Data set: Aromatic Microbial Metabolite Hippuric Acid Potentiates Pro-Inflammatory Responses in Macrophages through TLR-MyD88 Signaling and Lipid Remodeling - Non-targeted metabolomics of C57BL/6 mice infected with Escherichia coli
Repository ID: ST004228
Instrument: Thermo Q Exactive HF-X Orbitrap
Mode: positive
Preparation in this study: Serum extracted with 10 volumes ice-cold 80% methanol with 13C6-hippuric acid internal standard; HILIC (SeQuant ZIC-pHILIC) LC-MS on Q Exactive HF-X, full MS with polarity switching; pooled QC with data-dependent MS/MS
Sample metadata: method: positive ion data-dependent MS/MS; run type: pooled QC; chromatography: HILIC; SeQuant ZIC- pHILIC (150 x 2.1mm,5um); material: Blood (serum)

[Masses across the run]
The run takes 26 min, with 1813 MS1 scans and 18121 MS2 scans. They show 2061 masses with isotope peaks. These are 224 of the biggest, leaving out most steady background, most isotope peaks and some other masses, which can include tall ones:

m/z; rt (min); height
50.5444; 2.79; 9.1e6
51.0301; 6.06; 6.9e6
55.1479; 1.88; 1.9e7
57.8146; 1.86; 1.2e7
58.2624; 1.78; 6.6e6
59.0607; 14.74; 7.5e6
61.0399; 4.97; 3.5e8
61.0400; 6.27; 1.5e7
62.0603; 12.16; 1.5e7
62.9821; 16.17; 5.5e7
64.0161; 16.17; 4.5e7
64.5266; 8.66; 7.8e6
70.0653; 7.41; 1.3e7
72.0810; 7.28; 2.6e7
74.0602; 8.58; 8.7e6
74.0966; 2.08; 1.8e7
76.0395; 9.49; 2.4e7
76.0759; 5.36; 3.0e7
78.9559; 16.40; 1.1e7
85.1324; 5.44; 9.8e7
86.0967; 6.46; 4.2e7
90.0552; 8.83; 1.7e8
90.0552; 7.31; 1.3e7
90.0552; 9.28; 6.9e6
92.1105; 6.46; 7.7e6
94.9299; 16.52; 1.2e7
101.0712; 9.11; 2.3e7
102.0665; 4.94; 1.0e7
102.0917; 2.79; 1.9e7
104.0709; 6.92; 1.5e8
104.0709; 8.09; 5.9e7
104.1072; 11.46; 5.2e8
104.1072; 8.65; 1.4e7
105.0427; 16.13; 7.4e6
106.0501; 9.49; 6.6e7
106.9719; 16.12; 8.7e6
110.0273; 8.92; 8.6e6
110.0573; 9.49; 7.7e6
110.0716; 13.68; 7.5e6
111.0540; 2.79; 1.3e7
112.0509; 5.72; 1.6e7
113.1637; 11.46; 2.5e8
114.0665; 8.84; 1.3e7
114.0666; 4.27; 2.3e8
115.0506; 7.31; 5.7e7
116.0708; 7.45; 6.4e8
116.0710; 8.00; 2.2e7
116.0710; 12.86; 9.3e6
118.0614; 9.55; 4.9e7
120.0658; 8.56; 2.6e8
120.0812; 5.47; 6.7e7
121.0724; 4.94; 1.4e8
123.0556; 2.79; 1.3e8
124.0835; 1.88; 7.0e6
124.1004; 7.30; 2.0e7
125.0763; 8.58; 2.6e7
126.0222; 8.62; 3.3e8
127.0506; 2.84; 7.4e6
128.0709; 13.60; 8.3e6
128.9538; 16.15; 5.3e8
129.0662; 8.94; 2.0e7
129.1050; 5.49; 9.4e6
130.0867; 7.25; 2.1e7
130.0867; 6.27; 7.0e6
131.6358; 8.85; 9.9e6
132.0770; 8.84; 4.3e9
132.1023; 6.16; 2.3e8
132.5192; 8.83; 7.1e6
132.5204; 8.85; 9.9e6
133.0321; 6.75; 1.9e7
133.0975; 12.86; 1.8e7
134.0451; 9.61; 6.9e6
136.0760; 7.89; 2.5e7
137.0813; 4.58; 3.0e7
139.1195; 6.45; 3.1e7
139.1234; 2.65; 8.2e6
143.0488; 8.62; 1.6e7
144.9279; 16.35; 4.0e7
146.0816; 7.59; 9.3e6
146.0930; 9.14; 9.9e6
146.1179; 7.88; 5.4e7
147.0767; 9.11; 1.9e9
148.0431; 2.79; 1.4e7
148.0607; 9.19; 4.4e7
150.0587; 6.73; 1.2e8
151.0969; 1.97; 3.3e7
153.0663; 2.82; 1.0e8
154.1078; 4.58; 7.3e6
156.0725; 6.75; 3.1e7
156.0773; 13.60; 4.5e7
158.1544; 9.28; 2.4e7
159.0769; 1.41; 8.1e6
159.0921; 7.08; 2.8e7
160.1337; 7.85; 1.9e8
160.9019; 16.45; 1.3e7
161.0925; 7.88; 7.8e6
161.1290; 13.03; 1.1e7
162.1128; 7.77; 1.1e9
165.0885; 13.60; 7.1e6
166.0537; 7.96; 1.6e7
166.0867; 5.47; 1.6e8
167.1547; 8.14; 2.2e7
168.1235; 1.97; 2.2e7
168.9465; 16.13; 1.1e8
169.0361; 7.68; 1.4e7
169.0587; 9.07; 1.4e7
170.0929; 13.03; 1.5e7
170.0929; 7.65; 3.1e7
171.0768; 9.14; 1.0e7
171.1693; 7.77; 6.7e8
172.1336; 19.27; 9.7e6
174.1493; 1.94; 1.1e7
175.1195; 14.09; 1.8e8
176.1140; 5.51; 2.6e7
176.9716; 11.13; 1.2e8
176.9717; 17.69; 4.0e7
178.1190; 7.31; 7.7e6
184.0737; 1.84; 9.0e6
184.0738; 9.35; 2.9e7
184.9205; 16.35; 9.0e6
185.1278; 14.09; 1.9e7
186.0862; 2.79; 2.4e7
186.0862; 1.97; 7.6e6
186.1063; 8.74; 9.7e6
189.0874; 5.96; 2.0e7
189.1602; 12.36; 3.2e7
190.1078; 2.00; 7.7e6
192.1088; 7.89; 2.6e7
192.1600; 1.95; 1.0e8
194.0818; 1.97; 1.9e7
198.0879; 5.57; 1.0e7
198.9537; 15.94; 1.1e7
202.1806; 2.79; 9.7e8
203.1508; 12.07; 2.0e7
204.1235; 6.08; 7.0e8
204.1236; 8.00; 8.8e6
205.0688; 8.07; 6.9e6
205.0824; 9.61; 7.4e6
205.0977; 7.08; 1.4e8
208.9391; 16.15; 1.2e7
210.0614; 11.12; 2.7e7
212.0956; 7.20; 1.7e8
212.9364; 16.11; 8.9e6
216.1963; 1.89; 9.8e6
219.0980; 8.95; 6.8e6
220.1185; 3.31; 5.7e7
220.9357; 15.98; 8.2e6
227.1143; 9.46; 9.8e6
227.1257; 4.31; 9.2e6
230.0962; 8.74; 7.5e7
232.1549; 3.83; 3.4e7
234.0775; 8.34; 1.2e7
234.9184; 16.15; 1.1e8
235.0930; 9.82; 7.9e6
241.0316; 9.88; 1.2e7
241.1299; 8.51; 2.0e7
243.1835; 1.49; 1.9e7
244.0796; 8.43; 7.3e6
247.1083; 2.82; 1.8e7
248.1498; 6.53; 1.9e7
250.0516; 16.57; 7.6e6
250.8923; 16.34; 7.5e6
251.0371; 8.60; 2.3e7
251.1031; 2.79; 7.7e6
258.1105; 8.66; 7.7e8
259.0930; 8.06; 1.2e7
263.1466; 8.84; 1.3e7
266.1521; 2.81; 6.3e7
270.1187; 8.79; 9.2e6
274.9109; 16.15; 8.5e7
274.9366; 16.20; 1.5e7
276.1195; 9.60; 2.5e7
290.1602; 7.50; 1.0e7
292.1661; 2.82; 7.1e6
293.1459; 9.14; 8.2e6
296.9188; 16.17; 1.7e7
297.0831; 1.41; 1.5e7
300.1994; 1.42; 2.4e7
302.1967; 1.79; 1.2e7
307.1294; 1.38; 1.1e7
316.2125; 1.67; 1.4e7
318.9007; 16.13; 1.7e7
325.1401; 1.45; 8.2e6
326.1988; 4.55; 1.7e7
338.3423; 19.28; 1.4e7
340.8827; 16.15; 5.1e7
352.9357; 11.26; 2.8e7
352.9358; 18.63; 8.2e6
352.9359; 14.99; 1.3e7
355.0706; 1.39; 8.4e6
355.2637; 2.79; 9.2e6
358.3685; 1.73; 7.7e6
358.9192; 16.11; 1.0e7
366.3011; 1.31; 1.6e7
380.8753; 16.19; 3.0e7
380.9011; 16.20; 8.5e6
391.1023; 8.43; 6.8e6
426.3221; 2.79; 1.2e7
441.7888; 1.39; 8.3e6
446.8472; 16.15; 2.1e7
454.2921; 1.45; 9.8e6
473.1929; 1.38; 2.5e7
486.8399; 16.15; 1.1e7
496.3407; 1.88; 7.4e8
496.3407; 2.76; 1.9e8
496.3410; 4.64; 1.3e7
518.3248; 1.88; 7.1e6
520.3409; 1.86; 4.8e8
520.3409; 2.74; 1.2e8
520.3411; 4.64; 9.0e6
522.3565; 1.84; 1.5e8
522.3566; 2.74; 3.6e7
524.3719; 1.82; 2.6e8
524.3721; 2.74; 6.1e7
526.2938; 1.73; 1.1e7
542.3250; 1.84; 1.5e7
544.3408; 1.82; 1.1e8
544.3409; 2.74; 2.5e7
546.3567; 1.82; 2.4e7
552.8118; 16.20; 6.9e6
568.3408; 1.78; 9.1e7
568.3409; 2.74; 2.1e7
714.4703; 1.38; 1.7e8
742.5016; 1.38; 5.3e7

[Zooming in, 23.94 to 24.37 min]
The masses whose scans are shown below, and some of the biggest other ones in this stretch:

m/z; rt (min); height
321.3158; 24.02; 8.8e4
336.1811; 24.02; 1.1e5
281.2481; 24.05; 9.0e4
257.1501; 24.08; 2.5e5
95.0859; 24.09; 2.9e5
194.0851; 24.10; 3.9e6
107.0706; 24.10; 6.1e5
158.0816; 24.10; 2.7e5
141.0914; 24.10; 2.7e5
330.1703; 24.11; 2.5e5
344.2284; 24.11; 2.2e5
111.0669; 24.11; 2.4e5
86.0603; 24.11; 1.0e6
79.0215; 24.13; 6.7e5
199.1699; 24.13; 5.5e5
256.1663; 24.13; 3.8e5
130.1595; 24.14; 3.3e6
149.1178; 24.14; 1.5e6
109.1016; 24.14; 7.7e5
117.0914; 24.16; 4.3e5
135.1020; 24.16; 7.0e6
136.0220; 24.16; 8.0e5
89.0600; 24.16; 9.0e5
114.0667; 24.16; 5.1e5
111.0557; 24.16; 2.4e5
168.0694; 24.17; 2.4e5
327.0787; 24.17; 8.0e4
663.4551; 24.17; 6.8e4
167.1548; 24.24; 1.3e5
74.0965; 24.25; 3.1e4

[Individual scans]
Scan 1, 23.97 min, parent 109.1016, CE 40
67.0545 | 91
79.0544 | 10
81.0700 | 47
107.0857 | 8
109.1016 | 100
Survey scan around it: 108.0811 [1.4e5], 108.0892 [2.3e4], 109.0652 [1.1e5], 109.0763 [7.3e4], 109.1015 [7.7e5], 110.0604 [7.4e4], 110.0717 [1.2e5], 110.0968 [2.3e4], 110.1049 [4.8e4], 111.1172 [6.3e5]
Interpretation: Composition C8H13+; not identified further. Estimated probability 0.99.
Peak assignments:
109.1016 C8H13+ (precursor)
81.0700 C6H9+ loss of C2H4
79.0544 C6H7+ loss of C2H6
67.0545 C5H7+ loss of C3H6

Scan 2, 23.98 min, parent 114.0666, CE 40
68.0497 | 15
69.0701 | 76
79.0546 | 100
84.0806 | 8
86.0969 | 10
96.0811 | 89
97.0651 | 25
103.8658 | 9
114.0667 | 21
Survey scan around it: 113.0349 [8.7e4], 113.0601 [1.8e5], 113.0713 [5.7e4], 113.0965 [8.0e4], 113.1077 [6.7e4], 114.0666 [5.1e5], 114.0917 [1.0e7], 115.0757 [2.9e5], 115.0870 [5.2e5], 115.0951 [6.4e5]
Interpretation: Best ion formula, uncertain: C4H8N3O+. The spectrum may be mixed.

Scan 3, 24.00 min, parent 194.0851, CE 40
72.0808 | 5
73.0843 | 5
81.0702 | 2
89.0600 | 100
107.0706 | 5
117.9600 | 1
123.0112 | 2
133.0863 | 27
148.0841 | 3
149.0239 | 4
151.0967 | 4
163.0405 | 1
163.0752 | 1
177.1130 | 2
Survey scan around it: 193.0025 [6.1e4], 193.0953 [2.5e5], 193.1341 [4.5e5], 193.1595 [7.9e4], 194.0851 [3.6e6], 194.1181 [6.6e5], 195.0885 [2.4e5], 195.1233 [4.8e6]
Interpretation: Best ion formula, uncertain: C7H16NO3S+. Estimated probability 0.73.
Peak assignments:
133.0863 C6H13O3+ loss of CH3NS
107.0706 C4H11O3+ loss of C3H5NS
89.0600 C4H9O2+ loss of C3H7NOS
72.0808 C4H10N+ loss of C3H6O3S

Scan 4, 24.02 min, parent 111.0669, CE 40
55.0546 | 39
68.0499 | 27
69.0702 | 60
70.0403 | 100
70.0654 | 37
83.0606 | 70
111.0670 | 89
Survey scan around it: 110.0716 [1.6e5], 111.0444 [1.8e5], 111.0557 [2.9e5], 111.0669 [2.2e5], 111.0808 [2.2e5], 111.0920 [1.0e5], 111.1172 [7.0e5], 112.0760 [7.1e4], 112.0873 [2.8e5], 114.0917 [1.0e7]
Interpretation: Composition C4H7N4+; not identified further. The spectrum may be mixed.

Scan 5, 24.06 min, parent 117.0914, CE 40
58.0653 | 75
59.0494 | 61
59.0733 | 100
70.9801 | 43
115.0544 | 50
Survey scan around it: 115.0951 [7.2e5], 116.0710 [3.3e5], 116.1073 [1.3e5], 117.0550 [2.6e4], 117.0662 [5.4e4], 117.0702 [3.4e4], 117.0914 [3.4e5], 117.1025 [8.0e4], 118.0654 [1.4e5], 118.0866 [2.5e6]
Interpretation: Best ion formula, uncertain: C6H13O2+. Much of the strong signal is not assigned to this ion.

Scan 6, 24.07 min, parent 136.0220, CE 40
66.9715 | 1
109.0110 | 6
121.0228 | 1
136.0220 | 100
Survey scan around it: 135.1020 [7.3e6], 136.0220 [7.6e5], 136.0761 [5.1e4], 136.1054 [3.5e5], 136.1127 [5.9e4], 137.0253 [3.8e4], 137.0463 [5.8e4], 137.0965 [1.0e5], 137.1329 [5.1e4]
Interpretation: Composition C7H6NS+; not identified further. Estimated probability 0.92.
Peak assignments:
136.0220 C7H6NS+ (precursor)
109.0110 C6H5S+ loss of HCN

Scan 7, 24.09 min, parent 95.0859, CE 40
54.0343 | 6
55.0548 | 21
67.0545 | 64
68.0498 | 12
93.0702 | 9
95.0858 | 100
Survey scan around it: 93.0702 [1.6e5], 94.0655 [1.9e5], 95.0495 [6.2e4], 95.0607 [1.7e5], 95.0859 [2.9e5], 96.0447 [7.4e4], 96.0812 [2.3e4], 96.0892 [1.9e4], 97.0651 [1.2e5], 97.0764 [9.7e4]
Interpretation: Composition C7H11+; not identified further. Estimated probability 0.99.
Peak assignments:
95.0858 C7H11+ (precursor)
67.0545 C5H7+ loss of C2H4
55.0548 C4H7+ loss of C3H4

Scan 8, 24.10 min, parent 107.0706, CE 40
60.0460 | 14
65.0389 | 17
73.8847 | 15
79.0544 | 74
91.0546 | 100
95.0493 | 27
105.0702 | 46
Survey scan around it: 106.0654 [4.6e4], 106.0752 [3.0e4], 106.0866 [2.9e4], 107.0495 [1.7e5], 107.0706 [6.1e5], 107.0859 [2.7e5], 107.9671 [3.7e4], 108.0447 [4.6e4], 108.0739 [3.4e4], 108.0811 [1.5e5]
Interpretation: Best ion formula, uncertain: C4H11O3+. This scan alone may not settle the call.

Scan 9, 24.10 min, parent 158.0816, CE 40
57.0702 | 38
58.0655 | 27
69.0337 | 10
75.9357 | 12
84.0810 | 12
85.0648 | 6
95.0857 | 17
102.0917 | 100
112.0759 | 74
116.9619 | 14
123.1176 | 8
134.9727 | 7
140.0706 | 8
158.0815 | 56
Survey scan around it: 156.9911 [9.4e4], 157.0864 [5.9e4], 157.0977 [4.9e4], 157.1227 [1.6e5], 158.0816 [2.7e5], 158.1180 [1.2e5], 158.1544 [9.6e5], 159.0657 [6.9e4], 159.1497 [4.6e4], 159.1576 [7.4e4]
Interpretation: Ion C7H12NO3+, likely [M+H]+ of C7H11NO3; structure open. Estimated probability 0.78. The spectrum may be mixed.
Peak assignments:
158.0815 C7H12NO3+ (precursor)
140.0706 C7H10NO2+ loss of H2O
112.0759 C6H10NO+ loss of CH2O2
102.0917 C5H12NO+ loss of C2O2
85.0648 C5H9O+ loss of C2H3NO2
84.0810 C5H10N+ loss of C2H2O3
69.0337 C4H5O+ loss of C3H7NO2
58.0655 C3H8N+ loss of C4H4O3
57.0702 C4H9+ loss of C3H3NO3

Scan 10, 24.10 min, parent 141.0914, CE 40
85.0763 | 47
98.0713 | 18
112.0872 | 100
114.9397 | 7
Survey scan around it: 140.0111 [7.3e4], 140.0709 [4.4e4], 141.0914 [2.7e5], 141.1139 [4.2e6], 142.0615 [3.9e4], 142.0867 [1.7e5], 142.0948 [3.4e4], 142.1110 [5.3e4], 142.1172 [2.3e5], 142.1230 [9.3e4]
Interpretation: Ion C8H13O2+, likely [M+H]+ of C8H12O2; structure open. The spectrum may be mixed.

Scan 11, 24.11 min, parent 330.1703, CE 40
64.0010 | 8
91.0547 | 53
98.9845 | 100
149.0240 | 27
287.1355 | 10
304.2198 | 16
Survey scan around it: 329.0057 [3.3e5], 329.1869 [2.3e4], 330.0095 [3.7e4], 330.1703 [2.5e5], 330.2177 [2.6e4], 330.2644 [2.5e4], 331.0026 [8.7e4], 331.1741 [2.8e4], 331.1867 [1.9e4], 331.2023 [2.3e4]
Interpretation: Best ion formula, uncertain: C19H24NO4+. Much of the strong signal is not assigned to this ion.

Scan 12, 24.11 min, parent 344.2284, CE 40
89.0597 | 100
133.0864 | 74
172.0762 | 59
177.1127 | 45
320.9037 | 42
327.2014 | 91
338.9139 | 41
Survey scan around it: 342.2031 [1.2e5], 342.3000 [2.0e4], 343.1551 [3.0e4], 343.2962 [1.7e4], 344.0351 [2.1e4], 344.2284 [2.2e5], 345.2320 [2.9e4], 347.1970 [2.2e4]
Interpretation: [M+NH4]+ of C14H30O8: heptaethylene glycol, OCCOCCOCCOCCOCCOCCOCCO, or an isomer much like it. Estimated probability 0.92. Class: Organooxygen compounds.
Ranked candidates for C14H30O8 [M+NH4]+:
heptaethylene glycol, OCCOCCOCCOCCOCCOCCOCCO, p=0.49
none of these, p=0.51
Peak assignments:
327.2014 C14H31O8+ loss of NH3
177.1127 C8H17O4+
133.0864 C6H13O3+
89.0597 C4H9O2+

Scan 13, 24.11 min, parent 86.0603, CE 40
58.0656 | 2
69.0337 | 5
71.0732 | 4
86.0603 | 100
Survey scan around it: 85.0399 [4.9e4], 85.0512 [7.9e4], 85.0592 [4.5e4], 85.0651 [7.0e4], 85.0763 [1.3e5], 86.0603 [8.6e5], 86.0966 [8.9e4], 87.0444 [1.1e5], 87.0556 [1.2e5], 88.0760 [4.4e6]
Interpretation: Composition C4H8NO+; not identified further. Possibly formed in the source. Estimated probability 1.00.
Peak assignments:
86.0603 C4H8NO+ (precursor)
69.0337 C4H5O+ loss of NH3
58.0656 C3H8N+ loss of CO

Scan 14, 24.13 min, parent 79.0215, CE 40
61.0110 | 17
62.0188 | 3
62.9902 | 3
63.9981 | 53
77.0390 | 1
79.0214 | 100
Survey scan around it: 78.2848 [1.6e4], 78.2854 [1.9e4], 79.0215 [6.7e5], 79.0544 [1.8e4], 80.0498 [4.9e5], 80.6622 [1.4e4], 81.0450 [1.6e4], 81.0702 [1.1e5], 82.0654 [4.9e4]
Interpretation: Likely Dimethyl sulfoxide, C[S+](C)[O-] or a close isomer (C2H6OS, [M+H]+). Estimated probability 0.87.
Ranked candidates for C2H6OS [M+H]+:
Dimethyl sulfoxide, C[S+](C)[O-], p=0.45
none of these, p=0.55
Peak assignments:
79.0214 C2H7OS+ (precursor)
62.9902 CH3OS+ loss of CH4
61.0110 C2H5S+ loss of H2O

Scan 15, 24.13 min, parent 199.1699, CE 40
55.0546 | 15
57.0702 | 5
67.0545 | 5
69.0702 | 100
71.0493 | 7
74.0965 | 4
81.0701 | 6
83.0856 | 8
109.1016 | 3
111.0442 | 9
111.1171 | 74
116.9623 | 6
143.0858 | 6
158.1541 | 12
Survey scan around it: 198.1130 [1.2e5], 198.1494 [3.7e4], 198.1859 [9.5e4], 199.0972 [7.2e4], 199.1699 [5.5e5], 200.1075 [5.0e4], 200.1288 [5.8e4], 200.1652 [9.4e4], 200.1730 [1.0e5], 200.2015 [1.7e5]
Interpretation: Composition C12H23O2+; not identified further. Estimated probability 1.00.
Peak assignments:
111.1171 C8H15+ loss of C4H8O2
83.0856 C6H11+ loss of C6H12O2
81.0701 C6H9+ loss of C6H14O2
71.0493 C4H7O+ loss of C8H16O
69.0702 C5H9+ loss of C7H14O2
67.0545 C5H7+ loss of C7H16O2
57.0702 C4H9+ loss of C8H14O2
55.0546 C4H7+ loss of C8H16O2

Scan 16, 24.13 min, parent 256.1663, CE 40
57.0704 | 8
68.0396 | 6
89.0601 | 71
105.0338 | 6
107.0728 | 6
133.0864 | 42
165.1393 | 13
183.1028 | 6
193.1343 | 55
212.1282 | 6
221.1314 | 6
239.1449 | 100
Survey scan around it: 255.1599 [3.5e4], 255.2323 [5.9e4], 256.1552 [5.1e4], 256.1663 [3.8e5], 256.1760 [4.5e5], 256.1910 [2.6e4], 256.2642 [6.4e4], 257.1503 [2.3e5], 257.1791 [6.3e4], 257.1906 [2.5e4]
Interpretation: Best ion formula, uncertain: C12H22N3O3+. Another ion of the same compound would help confirm this. Estimated probability 0.69. The spectrum may be mixed.
Peak assignments:
212.1282 C11H18NO3+ loss of CH4N2
193.1343 C11H17N2O+ loss of CH5NO2
183.1028 C10H15O3+ loss of C2H7N3
165.1393 C10H17N2+ loss of C2H5NO3
105.0338 C7H5O+
57.0704 C4H9+ loss of C8H13N3O3

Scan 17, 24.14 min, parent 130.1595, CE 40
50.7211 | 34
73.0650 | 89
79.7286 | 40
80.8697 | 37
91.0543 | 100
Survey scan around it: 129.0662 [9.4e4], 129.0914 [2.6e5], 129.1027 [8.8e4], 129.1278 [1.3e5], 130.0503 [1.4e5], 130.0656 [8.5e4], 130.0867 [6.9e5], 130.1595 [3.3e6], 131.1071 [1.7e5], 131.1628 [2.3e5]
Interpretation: Best ion formula, uncertain: C8H20N+. Much of the strong signal is not assigned to this ion.

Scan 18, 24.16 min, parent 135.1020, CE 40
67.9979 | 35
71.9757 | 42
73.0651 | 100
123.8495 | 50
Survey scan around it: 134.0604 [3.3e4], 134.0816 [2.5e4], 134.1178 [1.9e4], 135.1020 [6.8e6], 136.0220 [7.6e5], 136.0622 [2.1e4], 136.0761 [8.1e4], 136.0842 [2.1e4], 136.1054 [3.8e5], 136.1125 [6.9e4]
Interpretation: Ion C6H15O3+, likely [M+H]+ of C6H14O3; structure open. Much of the strong signal is not assigned to this ion.

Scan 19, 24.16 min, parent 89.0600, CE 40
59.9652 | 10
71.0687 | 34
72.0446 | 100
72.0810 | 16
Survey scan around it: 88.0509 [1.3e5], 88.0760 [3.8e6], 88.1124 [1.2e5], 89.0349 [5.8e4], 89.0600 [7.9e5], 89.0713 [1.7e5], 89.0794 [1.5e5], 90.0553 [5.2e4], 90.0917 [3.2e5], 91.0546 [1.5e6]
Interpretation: Best ion formula, uncertain: C4H9O2+. Possibly formed in the source.

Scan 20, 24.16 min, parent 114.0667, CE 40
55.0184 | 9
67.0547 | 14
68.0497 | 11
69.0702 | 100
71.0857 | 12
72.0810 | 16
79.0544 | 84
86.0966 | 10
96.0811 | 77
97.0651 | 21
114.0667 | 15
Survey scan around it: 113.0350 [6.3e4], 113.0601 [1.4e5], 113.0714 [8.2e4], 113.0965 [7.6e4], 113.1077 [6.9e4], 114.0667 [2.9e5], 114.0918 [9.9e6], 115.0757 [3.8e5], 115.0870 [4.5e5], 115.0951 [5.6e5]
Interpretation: Composition C4H8N3O+; not identified further. The spectrum may be mixed.

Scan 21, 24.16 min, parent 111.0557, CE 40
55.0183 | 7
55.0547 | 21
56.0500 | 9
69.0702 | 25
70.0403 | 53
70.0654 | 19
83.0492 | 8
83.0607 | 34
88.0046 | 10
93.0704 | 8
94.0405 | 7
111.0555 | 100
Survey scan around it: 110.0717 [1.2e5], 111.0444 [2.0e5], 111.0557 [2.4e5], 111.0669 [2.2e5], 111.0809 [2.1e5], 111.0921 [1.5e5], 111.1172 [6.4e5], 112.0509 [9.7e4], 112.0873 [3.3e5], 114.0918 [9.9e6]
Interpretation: Ion C5H7N2O+, likely [M+H]+ of C5H6N2O; structure open. The spectrum may be mixed.

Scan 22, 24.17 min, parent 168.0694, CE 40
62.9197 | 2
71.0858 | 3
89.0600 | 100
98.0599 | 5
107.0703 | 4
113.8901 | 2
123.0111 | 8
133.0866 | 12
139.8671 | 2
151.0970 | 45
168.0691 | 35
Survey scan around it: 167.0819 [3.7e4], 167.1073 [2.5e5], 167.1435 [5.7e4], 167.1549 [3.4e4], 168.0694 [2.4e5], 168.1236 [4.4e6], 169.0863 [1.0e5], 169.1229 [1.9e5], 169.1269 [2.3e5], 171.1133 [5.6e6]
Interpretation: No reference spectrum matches. No confident formula. By mass alone: 89.0600 C4H9O2+. The spectrum may be mixed.

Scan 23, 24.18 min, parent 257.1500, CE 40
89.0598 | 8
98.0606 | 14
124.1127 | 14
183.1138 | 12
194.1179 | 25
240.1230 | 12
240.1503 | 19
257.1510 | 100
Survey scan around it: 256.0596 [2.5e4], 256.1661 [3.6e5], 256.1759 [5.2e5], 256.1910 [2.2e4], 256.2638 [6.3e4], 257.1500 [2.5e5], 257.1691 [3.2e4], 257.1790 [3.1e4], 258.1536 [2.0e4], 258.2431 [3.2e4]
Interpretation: Best ion formula, uncertain: C12H21N2O4+. Estimated probability 0.83.
Ranked candidates for C12H20N2O4 [M+H]+:
2-amino-6-(3-prop-2-ynoxypropanoylamino)hexanoic acid, C#CCOCCC(=O)NCCCCC(N)C(=O)O, p=0.11
none of these, p=0.89
Peak assignments:
257.1510 C12H21N2O4+ (precursor)
240.1230 C12H18NO4+ loss of NH3
194.1179 C11H16NO2+ loss of CH5NO2
183.1138 C9H15N2O2+ loss of C3H6O2
124.1127 C8H14N+ loss of C4H7NO4
98.0606 C5H8NO+ loss of C7H13NO3
89.0598 C4H9O2+ loss of C8H12N2O2

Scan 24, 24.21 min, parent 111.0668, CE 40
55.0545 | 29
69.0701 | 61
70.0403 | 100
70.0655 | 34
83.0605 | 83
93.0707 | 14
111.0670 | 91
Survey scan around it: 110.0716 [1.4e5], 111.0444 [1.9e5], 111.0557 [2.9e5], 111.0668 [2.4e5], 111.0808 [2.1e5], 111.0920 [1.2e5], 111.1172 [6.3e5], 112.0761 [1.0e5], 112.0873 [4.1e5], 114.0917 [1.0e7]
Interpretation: Composition C4H7N4+; not identified further. The spectrum may be mixed.

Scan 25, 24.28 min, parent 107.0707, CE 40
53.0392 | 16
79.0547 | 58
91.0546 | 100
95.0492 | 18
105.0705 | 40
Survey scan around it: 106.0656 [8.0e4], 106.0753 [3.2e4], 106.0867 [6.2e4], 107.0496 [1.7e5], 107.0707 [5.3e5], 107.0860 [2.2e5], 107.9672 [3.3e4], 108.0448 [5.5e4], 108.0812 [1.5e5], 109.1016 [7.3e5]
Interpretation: Best ion formula, uncertain: C4H11O3+. This spectrum alone may not be enough to confirm it.

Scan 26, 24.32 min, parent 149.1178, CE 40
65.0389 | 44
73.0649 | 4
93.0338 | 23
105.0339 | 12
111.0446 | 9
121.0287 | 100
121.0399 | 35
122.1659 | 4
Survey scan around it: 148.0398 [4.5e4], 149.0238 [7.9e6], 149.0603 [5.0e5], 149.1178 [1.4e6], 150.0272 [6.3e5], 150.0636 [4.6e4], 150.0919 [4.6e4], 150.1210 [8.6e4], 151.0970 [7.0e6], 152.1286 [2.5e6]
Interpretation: Best ion formula, uncertain: C7H17O3+. The spectrum may be mixed.

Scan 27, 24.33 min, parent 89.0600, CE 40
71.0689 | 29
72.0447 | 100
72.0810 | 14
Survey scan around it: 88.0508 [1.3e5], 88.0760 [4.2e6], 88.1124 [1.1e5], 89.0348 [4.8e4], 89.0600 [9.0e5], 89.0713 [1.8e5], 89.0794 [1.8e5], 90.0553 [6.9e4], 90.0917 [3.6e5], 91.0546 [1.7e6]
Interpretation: Best ion formula, uncertain: C4H9O2+. Possibly formed in the source.

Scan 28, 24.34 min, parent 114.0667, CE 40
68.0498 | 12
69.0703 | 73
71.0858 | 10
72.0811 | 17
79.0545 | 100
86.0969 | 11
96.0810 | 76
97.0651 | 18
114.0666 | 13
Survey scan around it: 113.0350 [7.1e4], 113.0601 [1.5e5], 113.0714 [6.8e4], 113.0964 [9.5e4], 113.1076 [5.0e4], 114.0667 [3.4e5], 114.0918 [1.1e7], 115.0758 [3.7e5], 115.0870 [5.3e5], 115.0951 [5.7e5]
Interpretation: Best ion formula, uncertain: C4H8N3O+. The spectrum may be mixed.

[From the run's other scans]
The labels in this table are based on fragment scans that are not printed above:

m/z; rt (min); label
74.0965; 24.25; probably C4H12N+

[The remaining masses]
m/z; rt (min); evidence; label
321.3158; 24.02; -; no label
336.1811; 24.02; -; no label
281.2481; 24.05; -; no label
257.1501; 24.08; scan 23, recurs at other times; tentatively C12H21N2O4+ (perhaps background, or a peak's tail)
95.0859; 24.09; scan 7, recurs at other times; C7H11+ (perhaps background, or a peak's tail)
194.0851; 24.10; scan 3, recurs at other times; tentatively C7H16NO3S+ (perhaps background, or a peak's tail)
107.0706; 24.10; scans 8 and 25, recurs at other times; tentatively C4H11O3+ (perhaps background, or a peak's tail)
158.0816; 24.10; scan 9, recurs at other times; probably C7H11NO3 [M+H]+ (the spectrum may be mixed) (perhaps background, or a peak's tail)
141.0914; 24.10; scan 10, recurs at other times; probably C8H12O2 [M+H]+ (the spectrum may be mixed) (perhaps background, or a peak's tail)
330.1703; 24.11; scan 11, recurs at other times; tentatively C19H24NO4+ (the spectrum may be mixed) (perhaps background, or a peak's tail)
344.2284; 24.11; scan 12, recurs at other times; heptaethylene glycol or an isomer, C14H30O8 [M+NH4]+, usually a lab contaminant (perhaps background, or a peak's tail)
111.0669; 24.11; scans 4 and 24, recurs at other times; probably C4H7N4+ (the spectrum may be mixed) (perhaps background, or a peak's tail)
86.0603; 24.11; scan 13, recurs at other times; C4H8NO+ (perhaps background, or a peak's tail)
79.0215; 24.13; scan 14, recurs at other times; likely Dimethyl sulfoxide or an isomer, C2H6OS [M+H]+, usually a lab contaminant (perhaps background, or a peak's tail)
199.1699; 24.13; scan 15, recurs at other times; C12H23O2+ (perhaps background, or a peak's tail)
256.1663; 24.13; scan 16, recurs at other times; tentatively C12H22N3O3+ (the spectrum may be mixed) (perhaps background, or a peak's tail)
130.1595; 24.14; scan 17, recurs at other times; tentatively C8H20N+ (the spectrum may be mixed) (perhaps background, or a peak's tail)
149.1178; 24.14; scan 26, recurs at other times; tentatively C7H17O3+ (the spectrum may be mixed) (perhaps background, or a peak's tail)
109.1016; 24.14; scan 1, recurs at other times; C8H13+ (perhaps background, or a peak's tail)
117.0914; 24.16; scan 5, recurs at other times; tentatively C6H13O2+ (the spectrum may be mixed) (perhaps background, or a peak's tail)
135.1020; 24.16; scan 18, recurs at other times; probably C6H14O3 [M+H]+ (the spectrum may be mixed) (perhaps background, or a peak's tail)
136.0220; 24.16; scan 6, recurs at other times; C7H6NS+ (perhaps background, or a peak's tail)
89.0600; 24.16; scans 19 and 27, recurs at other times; tentatively C4H9O2+ (perhaps background, or a peak's tail)
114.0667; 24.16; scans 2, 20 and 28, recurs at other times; tentatively C4H8N3O+ (the spectrum may be mixed) (perhaps background, or a peak's tail)
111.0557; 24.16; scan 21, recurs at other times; probably C5H6N2O [M+H]+ (the spectrum may be mixed) (perhaps background, or a peak's tail)
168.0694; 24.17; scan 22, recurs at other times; no label (perhaps background, or a peak's tail)
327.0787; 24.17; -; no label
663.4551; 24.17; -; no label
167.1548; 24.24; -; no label